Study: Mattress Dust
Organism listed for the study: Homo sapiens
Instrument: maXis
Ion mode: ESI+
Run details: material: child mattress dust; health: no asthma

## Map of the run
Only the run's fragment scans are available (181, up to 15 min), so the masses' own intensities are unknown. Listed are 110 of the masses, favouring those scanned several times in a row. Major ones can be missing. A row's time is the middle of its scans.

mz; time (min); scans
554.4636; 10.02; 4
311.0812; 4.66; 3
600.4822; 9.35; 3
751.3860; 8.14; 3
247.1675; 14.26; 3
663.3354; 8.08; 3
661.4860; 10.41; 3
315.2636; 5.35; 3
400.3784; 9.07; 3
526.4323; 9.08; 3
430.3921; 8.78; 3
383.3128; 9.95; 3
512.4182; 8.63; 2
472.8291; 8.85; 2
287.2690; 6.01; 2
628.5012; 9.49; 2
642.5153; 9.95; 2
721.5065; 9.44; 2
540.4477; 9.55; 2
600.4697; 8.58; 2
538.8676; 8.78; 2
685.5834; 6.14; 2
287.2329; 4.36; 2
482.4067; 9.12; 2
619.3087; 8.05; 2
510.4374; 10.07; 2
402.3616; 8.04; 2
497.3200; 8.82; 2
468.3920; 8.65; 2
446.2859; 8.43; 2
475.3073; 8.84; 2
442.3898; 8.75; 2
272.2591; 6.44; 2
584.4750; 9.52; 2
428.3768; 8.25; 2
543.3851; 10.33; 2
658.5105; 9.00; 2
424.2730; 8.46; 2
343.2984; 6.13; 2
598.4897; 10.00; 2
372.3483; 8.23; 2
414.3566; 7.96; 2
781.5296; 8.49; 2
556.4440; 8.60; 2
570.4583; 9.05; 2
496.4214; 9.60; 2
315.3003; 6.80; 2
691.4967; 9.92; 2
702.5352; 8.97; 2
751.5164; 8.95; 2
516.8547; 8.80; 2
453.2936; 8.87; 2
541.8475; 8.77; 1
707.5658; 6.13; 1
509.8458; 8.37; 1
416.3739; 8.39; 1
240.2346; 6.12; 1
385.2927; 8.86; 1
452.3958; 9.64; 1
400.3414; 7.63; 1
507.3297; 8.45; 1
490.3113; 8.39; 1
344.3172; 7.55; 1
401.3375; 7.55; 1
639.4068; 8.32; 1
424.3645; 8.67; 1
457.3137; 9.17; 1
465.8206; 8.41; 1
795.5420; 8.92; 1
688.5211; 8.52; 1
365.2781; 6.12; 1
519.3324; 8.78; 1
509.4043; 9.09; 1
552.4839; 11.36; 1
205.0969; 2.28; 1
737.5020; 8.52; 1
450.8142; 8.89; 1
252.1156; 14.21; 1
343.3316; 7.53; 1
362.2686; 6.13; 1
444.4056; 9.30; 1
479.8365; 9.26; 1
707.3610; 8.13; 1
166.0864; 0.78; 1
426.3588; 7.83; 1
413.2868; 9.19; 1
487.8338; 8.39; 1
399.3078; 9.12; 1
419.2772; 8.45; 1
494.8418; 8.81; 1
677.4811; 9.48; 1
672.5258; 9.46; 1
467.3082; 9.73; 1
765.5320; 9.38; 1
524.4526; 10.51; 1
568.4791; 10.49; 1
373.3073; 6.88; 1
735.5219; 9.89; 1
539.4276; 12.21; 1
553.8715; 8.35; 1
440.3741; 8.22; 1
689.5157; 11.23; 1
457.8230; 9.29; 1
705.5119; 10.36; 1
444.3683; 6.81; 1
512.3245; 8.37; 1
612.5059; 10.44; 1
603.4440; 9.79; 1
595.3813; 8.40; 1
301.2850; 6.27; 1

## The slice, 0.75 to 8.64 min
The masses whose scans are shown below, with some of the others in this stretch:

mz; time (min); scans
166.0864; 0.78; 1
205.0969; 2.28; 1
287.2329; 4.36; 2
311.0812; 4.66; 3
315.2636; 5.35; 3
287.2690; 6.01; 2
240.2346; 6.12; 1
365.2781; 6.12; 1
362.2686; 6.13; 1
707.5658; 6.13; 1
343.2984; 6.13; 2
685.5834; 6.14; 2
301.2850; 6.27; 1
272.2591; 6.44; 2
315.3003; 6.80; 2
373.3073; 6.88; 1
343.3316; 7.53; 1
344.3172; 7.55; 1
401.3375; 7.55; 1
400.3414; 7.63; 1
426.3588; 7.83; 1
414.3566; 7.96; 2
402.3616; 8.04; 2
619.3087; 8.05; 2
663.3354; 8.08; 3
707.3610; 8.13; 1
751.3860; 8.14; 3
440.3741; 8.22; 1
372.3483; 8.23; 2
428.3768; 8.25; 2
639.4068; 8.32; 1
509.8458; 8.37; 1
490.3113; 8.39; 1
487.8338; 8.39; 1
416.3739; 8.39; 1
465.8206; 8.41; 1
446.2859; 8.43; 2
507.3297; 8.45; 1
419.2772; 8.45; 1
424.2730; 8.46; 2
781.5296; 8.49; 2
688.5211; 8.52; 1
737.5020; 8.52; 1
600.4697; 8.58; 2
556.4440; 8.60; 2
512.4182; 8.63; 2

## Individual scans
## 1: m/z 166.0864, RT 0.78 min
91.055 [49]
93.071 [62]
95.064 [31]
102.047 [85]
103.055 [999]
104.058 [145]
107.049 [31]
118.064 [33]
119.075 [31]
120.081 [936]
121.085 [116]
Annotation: [M+H]+ of C9H11NO2; best candidate, uncertain: Phenylalanine, NC(Cc1ccccc1)C(=O)O. Confidence 0.67.
Possible structures for C9H11NO2 [M+H]+ (probability):
  Phenylalanine, NC(Cc1ccccc1)C(=O)O (67%)
  none of these (33%)
Peak formulas, by exact mass:
  91.055 = C7H7+ (loss of C2H5NO2)
  93.071 = C7H9+ (loss of C2H3NO2)
  103.055 = C8H7+ (loss of CH5NO2)
  120.081 = C8H10N+ (loss of CH2O2)

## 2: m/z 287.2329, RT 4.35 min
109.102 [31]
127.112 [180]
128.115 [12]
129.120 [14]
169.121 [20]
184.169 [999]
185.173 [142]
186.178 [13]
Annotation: [M+H]+ of C15H30N2O3, probably carboxymethyl-dimethyl-[3-(octanoylamino)propyl]azanium, CCCCCCCC(=O)NCCC[N+](C)(C)CC(=O)[O-]. Confidence 0.82.
Possible structures for C15H30N2O3 [M+H]+ (probability):
  carboxymethyl-dimethyl-[3-(octanoylamino)propyl]azanium, CCCCCCCC(=O)NCCC[N+](C)(C)CC(=O)[O-] (82%)
  none of these (18%)
Peak formulas, by exact mass:
  127.112 = C8H15O+
  184.169 = C11H22NO+

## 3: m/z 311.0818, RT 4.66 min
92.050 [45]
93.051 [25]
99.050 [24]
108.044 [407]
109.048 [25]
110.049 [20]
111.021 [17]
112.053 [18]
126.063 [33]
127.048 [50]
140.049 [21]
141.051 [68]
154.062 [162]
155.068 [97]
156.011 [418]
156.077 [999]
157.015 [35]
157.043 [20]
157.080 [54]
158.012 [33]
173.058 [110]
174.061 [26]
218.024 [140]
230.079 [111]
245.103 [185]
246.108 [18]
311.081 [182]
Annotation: [M+H]+ of C12H14N4O4S, probably Sulfadimethoxine, COc1cc(NS(=O)(=O)c2ccc(N)cc2)nc(OC)n1. Confidence 0.78. Class: Benzene and substituted derivatives.
Possible structures for C12H14N4O4S [M+H]+ (probability):
  Sulfadimethoxine, COc1cc(NS(=O)(=O)c2ccc(N)cc2)nc(OC)n1 (78%)
  sulphamoprine, COc1cc(OC)nc(NS(=O)(=O)c2ccc(N)cc2)n1 (9%)
  Sulfadoxine, COc1ncnc(NS(=O)(=O)c2ccc(N)cc2)c1OC (5%)
  none of these (8%)
Peak formulas, by exact mass:
  92.050 = C6H6N+
  108.044 = C6H6NO+
  127.048 = C5H7N2O2+
  154.062 = C6H8N3O2+
  156.011 = C6H6NO2S+
  156.077 = C6H10N3O2+
  218.024 = C6H8N3O4S+ (loss of C6H7N)
  245.103 = C12H13N4O2+ (loss of H2O2S)
  311.081 = C12H15N4O4S+ (precursor)

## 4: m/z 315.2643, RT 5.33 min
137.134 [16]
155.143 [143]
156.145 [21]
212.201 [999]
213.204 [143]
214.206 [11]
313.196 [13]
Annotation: [M+H]+ of C17H34N2O3; best candidate, uncertain: 2-[3-(decanoylamino)propyl-dimethylazaniumyl]acetate, CCCCCCCCCC(=O)NCCC[N+](C)(C)CC(=O)[O-]. Confidence 0.54.
Possible structures for C17H34N2O3 [M+H]+ (probability):
  2-[3-(decanoylamino)propyl-dimethylazaniumyl]acetate, CCCCCCCCCC(=O)NCCC[N+](C)(C)CC(=O)[O-] (54%)
  none of these (46%)
Peak formulas, by exact mass:
  155.143 = C10H19O+
  212.201 = C13H26NO+

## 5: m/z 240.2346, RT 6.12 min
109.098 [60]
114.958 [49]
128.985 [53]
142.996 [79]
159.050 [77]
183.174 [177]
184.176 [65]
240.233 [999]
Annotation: Best ion formula, uncertain: C15H30NO+. This scan alone may not settle the call.

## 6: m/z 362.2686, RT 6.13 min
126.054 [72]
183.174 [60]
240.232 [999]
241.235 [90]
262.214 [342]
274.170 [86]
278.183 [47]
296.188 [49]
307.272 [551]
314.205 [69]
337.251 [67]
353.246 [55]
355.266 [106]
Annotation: Best ion formula, uncertain: C20H37NNaO3+. This ion alone may not settle the call. Confidence 0.76.
Peak formulas, by exact mass:
  183.174 = C12H23O+
  240.232 = C15H30NO+

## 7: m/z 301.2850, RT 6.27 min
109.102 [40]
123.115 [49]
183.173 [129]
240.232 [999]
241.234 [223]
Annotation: Tentatively lauramidopropyl dimethylamine oxide, CCCCCCCCCCCC(=O)NCCC[N+](C)(C)[O-] or a related isomer (C17H36N2O2, [M+H]+). Confidence 0.61.
Peak formulas, by exact mass:
  123.115 = C9H15+
  183.173 = C12H23O+
  240.232 = C15H30NO+ (loss of C2H7NO)

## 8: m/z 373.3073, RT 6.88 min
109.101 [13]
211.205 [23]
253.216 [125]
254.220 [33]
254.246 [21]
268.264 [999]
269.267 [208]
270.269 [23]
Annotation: [M+H]+ of C20H40N2O4; probably CCCCCCCCCCCCCC(=O)NCCN(CCO)CC(=O)O or a near isomer. Confidence 0.76. Class: Carboxylic acids and derivatives. This scan alone may not settle the call.
Peak formulas, by exact mass:
  253.216 = C16H29O2+
  268.264 = C17H34NO+

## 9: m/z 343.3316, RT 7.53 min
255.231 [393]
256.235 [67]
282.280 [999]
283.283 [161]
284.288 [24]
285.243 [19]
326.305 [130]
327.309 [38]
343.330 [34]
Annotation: Likely formula C20H42N2O2 ([M+H]+, ion C20H43N2O2+). Confidence 0.98.
Peak formulas, by exact mass:
  255.231 = C16H31O2+ (loss of C4H12N2)
  282.280 = C18H36NO+ (loss of C2H7NO)
  326.305 = C20H40NO2+ (loss of NH3)
  343.330 = C20H43N2O2+ (precursor)

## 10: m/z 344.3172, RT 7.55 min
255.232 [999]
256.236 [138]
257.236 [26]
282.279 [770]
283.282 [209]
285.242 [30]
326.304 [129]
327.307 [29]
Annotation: Best ion formula, uncertain: C20H42NO3+. Confidence 0.74.
Peak formulas, by exact mass:
  255.232 = C16H31O2+ (loss of C4H11NO)
  282.279 = C18H36NO+ (loss of C2H6O2)
  326.304 = C20H40NO2+ (loss of H2O)

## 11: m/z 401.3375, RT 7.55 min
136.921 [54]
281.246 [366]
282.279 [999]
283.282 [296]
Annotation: Tentatively CCCCCCCCCCCCCCCC(=O)NCCN(CCO)CC(=O)O or a related isomer (C22H44N2O4, [M+H]+). Confidence 0.62.
Peak formulas, by exact mass:
  281.246 = C18H33O2+
  282.279 = C18H36NO+

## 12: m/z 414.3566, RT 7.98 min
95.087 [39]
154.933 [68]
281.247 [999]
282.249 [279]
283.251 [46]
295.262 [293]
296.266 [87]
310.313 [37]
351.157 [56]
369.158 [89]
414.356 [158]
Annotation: Best ion formula, uncertain: C24H48NO4+. Confidence 0.66.
Possible structures for C24H48NO4 [M]+ (probability):
  2-(3-acetyloxyheptadecanoyloxy)ethyl-trimethylazanium, CCCCCCCCCCCCCCC(CC(=O)OCC[N+](C)(C)C)OC(C)=O (13%)
  CCCCCCCCCCCCCC(CC(=O)OCC[N+](C)(C)C)OC(=O)CC (5%)
  none of these (82%)
Peak formulas, by exact mass:
  281.247 = C18H33O2+
  295.262 = C19H35O2+
  414.356 = C24H48NO4+ (precursor)

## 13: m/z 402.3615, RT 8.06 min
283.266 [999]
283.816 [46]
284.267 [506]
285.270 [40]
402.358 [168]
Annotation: Best ion formula, uncertain: C23H48NO4+. Confidence 0.63.
Possible structures for C23H48NO4 [M]+ (probability):
  2-hexadecanoyloxyethyl-bis(2-hydroxyethyl)-methylazanium, CCCCCCCCCCCCCCCC(=O)OCC[N+](C)(CCO)CCO (47%)
  none of these (53%)
Peak formulas, by exact mass:
  283.266 = C18H35O2+
  402.358 = C23H48NO4+ (precursor)

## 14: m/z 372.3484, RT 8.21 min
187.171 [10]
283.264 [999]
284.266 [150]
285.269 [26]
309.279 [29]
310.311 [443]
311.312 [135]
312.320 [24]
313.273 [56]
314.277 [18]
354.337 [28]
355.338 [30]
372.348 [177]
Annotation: Likely formula C22H45NO3 ([M+H]+, ion C22H46NO3+). Confidence 0.82.
Possible structures for C22H46NO3 [M]+ (probability):
  2-hexadecanoyloxyethyl-(2-hydroxyethyl)-dimethylazanium, CCCCCCCCCCCCCCCC(=O)OCC[N+](C)(C)CCO (11%)
  none of these (89%)
Peak formulas, by exact mass:
  283.264 = C18H35O2+ (loss of C4H11NO)
  310.311 = C20H40NO+ (loss of C2H6O2)
  313.273 = C19H37O3+ (loss of C3H9N)
  372.348 = C22H46NO3+ (precursor)

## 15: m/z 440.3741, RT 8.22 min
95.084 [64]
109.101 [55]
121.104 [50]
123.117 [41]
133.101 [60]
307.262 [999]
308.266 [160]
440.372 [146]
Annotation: Best ion formula, uncertain: C26H50NO4+. Confidence 0.57.
Possible structures for C26H50NO4 [M]+ (probability):
  CCCCCC=CCC=CCCCCCCCC(=O)OCC[N+](C)(C)CCOCCO (in silico) (17%)
  none of these (83%)
Peak formulas, by exact mass:
  95.084 = C7H11+
  109.101 = C8H13+
  123.117 = C9H15+
  307.262 = C20H35O2+
  440.372 = C26H50NO4+ (precursor)

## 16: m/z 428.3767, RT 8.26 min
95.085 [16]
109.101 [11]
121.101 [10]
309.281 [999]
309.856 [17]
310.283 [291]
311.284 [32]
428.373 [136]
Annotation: Tentatively CCCCCCCCC=CCCCCCCCC(=O)OCC[N+](C)(CCO)CCO or a related isomer (C25H50NO4, [M]+). Confidence 0.59.
Peak formulas, by exact mass:
  309.281 = C20H37O2+
  428.373 = C25H50NO4+ (precursor)

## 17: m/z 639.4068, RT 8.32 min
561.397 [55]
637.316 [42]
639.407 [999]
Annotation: Best ion formula, uncertain: C33H60NaO10+. This scan alone may not settle the call.

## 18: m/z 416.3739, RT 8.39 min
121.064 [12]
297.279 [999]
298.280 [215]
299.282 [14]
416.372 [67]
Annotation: Best ion formula, uncertain: C24H50NO4+. Confidence 0.75.
Possible structures for C24H50NO4 [M]+ (probability):
  CCCCCCCCCCCCCCCCC(=O)OCC[N+](C)(CCO)CCO (in silico) (11%)
  none of these (89%)
Peak formulas, by exact mass:
  297.279 = C19H37O2+
  416.372 = C24H50NO4+ (precursor)

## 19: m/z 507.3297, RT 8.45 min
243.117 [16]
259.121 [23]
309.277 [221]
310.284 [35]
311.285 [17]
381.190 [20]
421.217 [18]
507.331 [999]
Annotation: [M+H]+ of C29H46O7, probably CCCCCCCC(=O)OC1CCC2(C)OC2C(O)C2=C(C)C(=O)OC2(OC)CC(C)=CCCC1C. This scan alone may not settle the call. Confidence 0.73.
Possible structures for C29H46O7 [M+H]+ (probability):
  CCCCCCCC(=O)OC1CCC2(C)OC2C(O)C2=C(C)C(=O)OC2(OC)CC(C)=CCCC1C (73%)
  none of these (27%)
Peak formulas, by exact mass:
  243.117 = C19H15+
  309.277 = C20H37O2+
  381.190 = C20H29O7+
  507.331 = C29H47O7+ (precursor)

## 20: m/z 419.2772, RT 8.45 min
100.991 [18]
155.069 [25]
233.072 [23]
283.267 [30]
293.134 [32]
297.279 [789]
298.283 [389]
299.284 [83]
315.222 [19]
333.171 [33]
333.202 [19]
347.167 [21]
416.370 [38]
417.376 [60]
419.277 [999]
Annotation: Best ion formula, uncertain: C23H40NaO5+. This ion alone may not settle the call. Confidence 0.64.
Peak formulas, by exact mass:
  293.134 = C14H22NaO5+
  297.279 = C19H37O2+
  333.171 = C17H26NaO5+ (loss of C6H14)
  419.277 = C23H40NaO5+ (precursor)

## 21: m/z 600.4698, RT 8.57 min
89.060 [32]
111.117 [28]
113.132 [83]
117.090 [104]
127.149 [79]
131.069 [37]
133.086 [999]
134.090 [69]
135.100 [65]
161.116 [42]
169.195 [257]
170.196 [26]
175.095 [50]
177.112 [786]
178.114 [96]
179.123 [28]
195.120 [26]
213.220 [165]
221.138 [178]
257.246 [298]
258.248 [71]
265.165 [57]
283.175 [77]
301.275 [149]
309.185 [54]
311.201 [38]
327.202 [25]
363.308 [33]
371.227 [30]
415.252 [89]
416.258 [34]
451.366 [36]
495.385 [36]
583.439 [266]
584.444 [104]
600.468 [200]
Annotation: Tentatively Polidocanol, CCCCCCCCCCCCOCCOCCOCCOCCOCCOCCOCCOCCOCCO or a related isomer (C30H62O10, [M+NH4]+). Confidence 0.58. Class: Organooxygen compounds.
Peak formulas, by exact mass:
  113.132 = C8H17+
  117.090 = C6H13O2+
  127.149 = C9H19+
  135.100 = C6H15O3+
  161.116 = C8H17O3+
  169.195 = C12H25+
  175.095 = C8H15O4+
  213.220 = C14H29O+
  221.138 = C10H21O5+
  257.246 = C16H33O2+
  265.165 = C12H25O6+
  283.175 = C12H27O7+
  301.275 = C18H37O3+
  415.252 = C18H39O10+
  583.439 = C30H63O10+ (loss of NH3)
  600.468 = C30H66NO10+ (precursor)

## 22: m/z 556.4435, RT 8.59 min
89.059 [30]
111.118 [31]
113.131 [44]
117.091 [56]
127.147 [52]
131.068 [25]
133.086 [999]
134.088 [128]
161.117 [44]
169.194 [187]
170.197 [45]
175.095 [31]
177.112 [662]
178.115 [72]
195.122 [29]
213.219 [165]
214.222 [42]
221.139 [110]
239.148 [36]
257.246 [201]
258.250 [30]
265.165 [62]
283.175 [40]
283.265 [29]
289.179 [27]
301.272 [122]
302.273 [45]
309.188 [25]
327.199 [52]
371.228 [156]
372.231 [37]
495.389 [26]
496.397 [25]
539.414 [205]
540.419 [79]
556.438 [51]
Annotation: Tentatively Octaethylene glycol monododecyl ether, CCCCCCCCCCCCOCCOCCOCCOCCOCCOCCOCCOCCO or a related isomer (C28H58O9, [M+NH4]+). Confidence 0.60.
Peak formulas, by exact mass:
  113.131 = C8H17+
  117.091 = C6H13O2+
  127.147 = C9H19+
  161.117 = C8H17O3+
  169.194 = C12H25+
  213.219 = C14H29O+
  221.139 = C10H21O5+
  257.246 = C16H33O2+
  265.165 = C12H25O6+
  301.272 = C18H37O3+
  327.199 = C14H31O8+
  371.228 = C16H35O9+
  539.414 = C28H59O9+ (loss of NH3)
  556.438 = C28H62NO9+ (precursor)

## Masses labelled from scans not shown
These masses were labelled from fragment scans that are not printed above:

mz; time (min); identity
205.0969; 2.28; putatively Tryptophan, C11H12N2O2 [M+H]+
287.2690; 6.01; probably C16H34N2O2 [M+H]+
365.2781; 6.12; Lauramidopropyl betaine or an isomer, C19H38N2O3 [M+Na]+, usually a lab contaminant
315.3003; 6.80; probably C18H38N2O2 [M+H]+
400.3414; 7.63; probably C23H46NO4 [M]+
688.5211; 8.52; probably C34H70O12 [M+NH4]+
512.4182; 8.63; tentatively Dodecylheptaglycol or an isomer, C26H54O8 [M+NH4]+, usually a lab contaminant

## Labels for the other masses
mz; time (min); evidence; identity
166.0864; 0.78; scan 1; tentatively Phenylalanine, C9H11NO2 [M+H]+
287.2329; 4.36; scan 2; likely carboxymethyl-dimethyl-[3-(octanoylamino)propyl]azanium, C15H30N2O3 [M+H]+, usually a lab contaminant
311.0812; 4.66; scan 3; likely Sulfadimethoxine, C12H14N4O4S [M+H]+, often an added standard
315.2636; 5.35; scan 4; tentatively 2-[3-(decanoylamino)propyl-dimethylazaniumyl]acetate, C17H34N2O3 [M+H]+, usually a lab contaminant
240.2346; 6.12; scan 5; tentatively C15H30NO+
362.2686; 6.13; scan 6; tentatively C20H37NNaO3+
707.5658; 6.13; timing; probably [2M+Na]+ of the molecule that gives 365.2781 (Lauramidopropyl betaine or an isomer), usually a lab contaminant
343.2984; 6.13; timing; probably [M+H]+ of the molecule that gives 365.2781 (Lauramidopropyl betaine or an isomer), usually a lab contaminant
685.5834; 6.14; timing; probably [2M+H]+ of the molecule that gives 365.2781 (Lauramidopropyl betaine or an isomer), usually a lab contaminant
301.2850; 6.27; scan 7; tentatively lauramidopropyl dimethylamine oxide or an isomer, C17H36N2O2 [M+H]+, usually a lab contaminant
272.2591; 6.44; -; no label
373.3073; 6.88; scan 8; likely CCCCCCCCCCCCCC(=O)NCCN(CCO)CC(=O)O or an isomer, C20H40N2O4 [M+H]+, usually a lab contaminant
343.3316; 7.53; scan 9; probably C20H42N2O2 [M+H]+
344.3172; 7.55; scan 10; tentatively C20H42NO3+
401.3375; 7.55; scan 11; tentatively CCCCCCCCCCCCCCCC(=O)NCCN(CCO)CC(=O)O or an isomer, C22H44N2O4 [M+H]+, usually a lab contaminant
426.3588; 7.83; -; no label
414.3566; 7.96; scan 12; tentatively C24H48NO4+
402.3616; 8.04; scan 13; tentatively C23H48NO4+
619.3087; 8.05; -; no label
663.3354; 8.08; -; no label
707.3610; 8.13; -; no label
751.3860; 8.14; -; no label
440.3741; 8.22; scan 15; tentatively C26H50NO4+
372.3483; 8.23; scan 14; probably C22H45NO3 [M+H]+
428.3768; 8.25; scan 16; tentatively CCCCCCCCC=CCCCCCCCC(=O)OCC[N+](C)(CCO)CCO or an isomer, C25H50NO4 [M]+, usually a lab contaminant
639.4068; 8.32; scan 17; tentatively C33H60NaO10+
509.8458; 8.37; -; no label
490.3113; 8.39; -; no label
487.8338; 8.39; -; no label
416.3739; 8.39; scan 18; tentatively C24H50NO4+
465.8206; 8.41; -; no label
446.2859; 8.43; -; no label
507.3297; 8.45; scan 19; likely CCCCCCCC(=O)OC1CCC2(C)OC2C(O)C2=C(C)C(=O)OC2(OC)CC(C)=CCCC1C, C29H46O7 [M+H]+
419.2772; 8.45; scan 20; tentatively C23H40NaO5+
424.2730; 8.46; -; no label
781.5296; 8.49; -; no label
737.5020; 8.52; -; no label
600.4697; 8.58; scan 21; tentatively Polidocanol or an isomer, C30H62O10 [M+NH4]+, usually a lab contaminant
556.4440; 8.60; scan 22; tentatively Octaethylene glycol monododecyl ether or an isomer, C28H58O9 [M+NH4]+, usually a lab contaminant

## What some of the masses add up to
- At 6.12 min, 4 masses probably come from one molecule, Lauramidopropyl betaine or an isomer (C19H38N2O3), usually a lab contaminant: 365.2781 [M+Na]+, 343.2984 [M+H]+, 685.5834 [2M+H]+ and 707.5658 [2M+Na]+.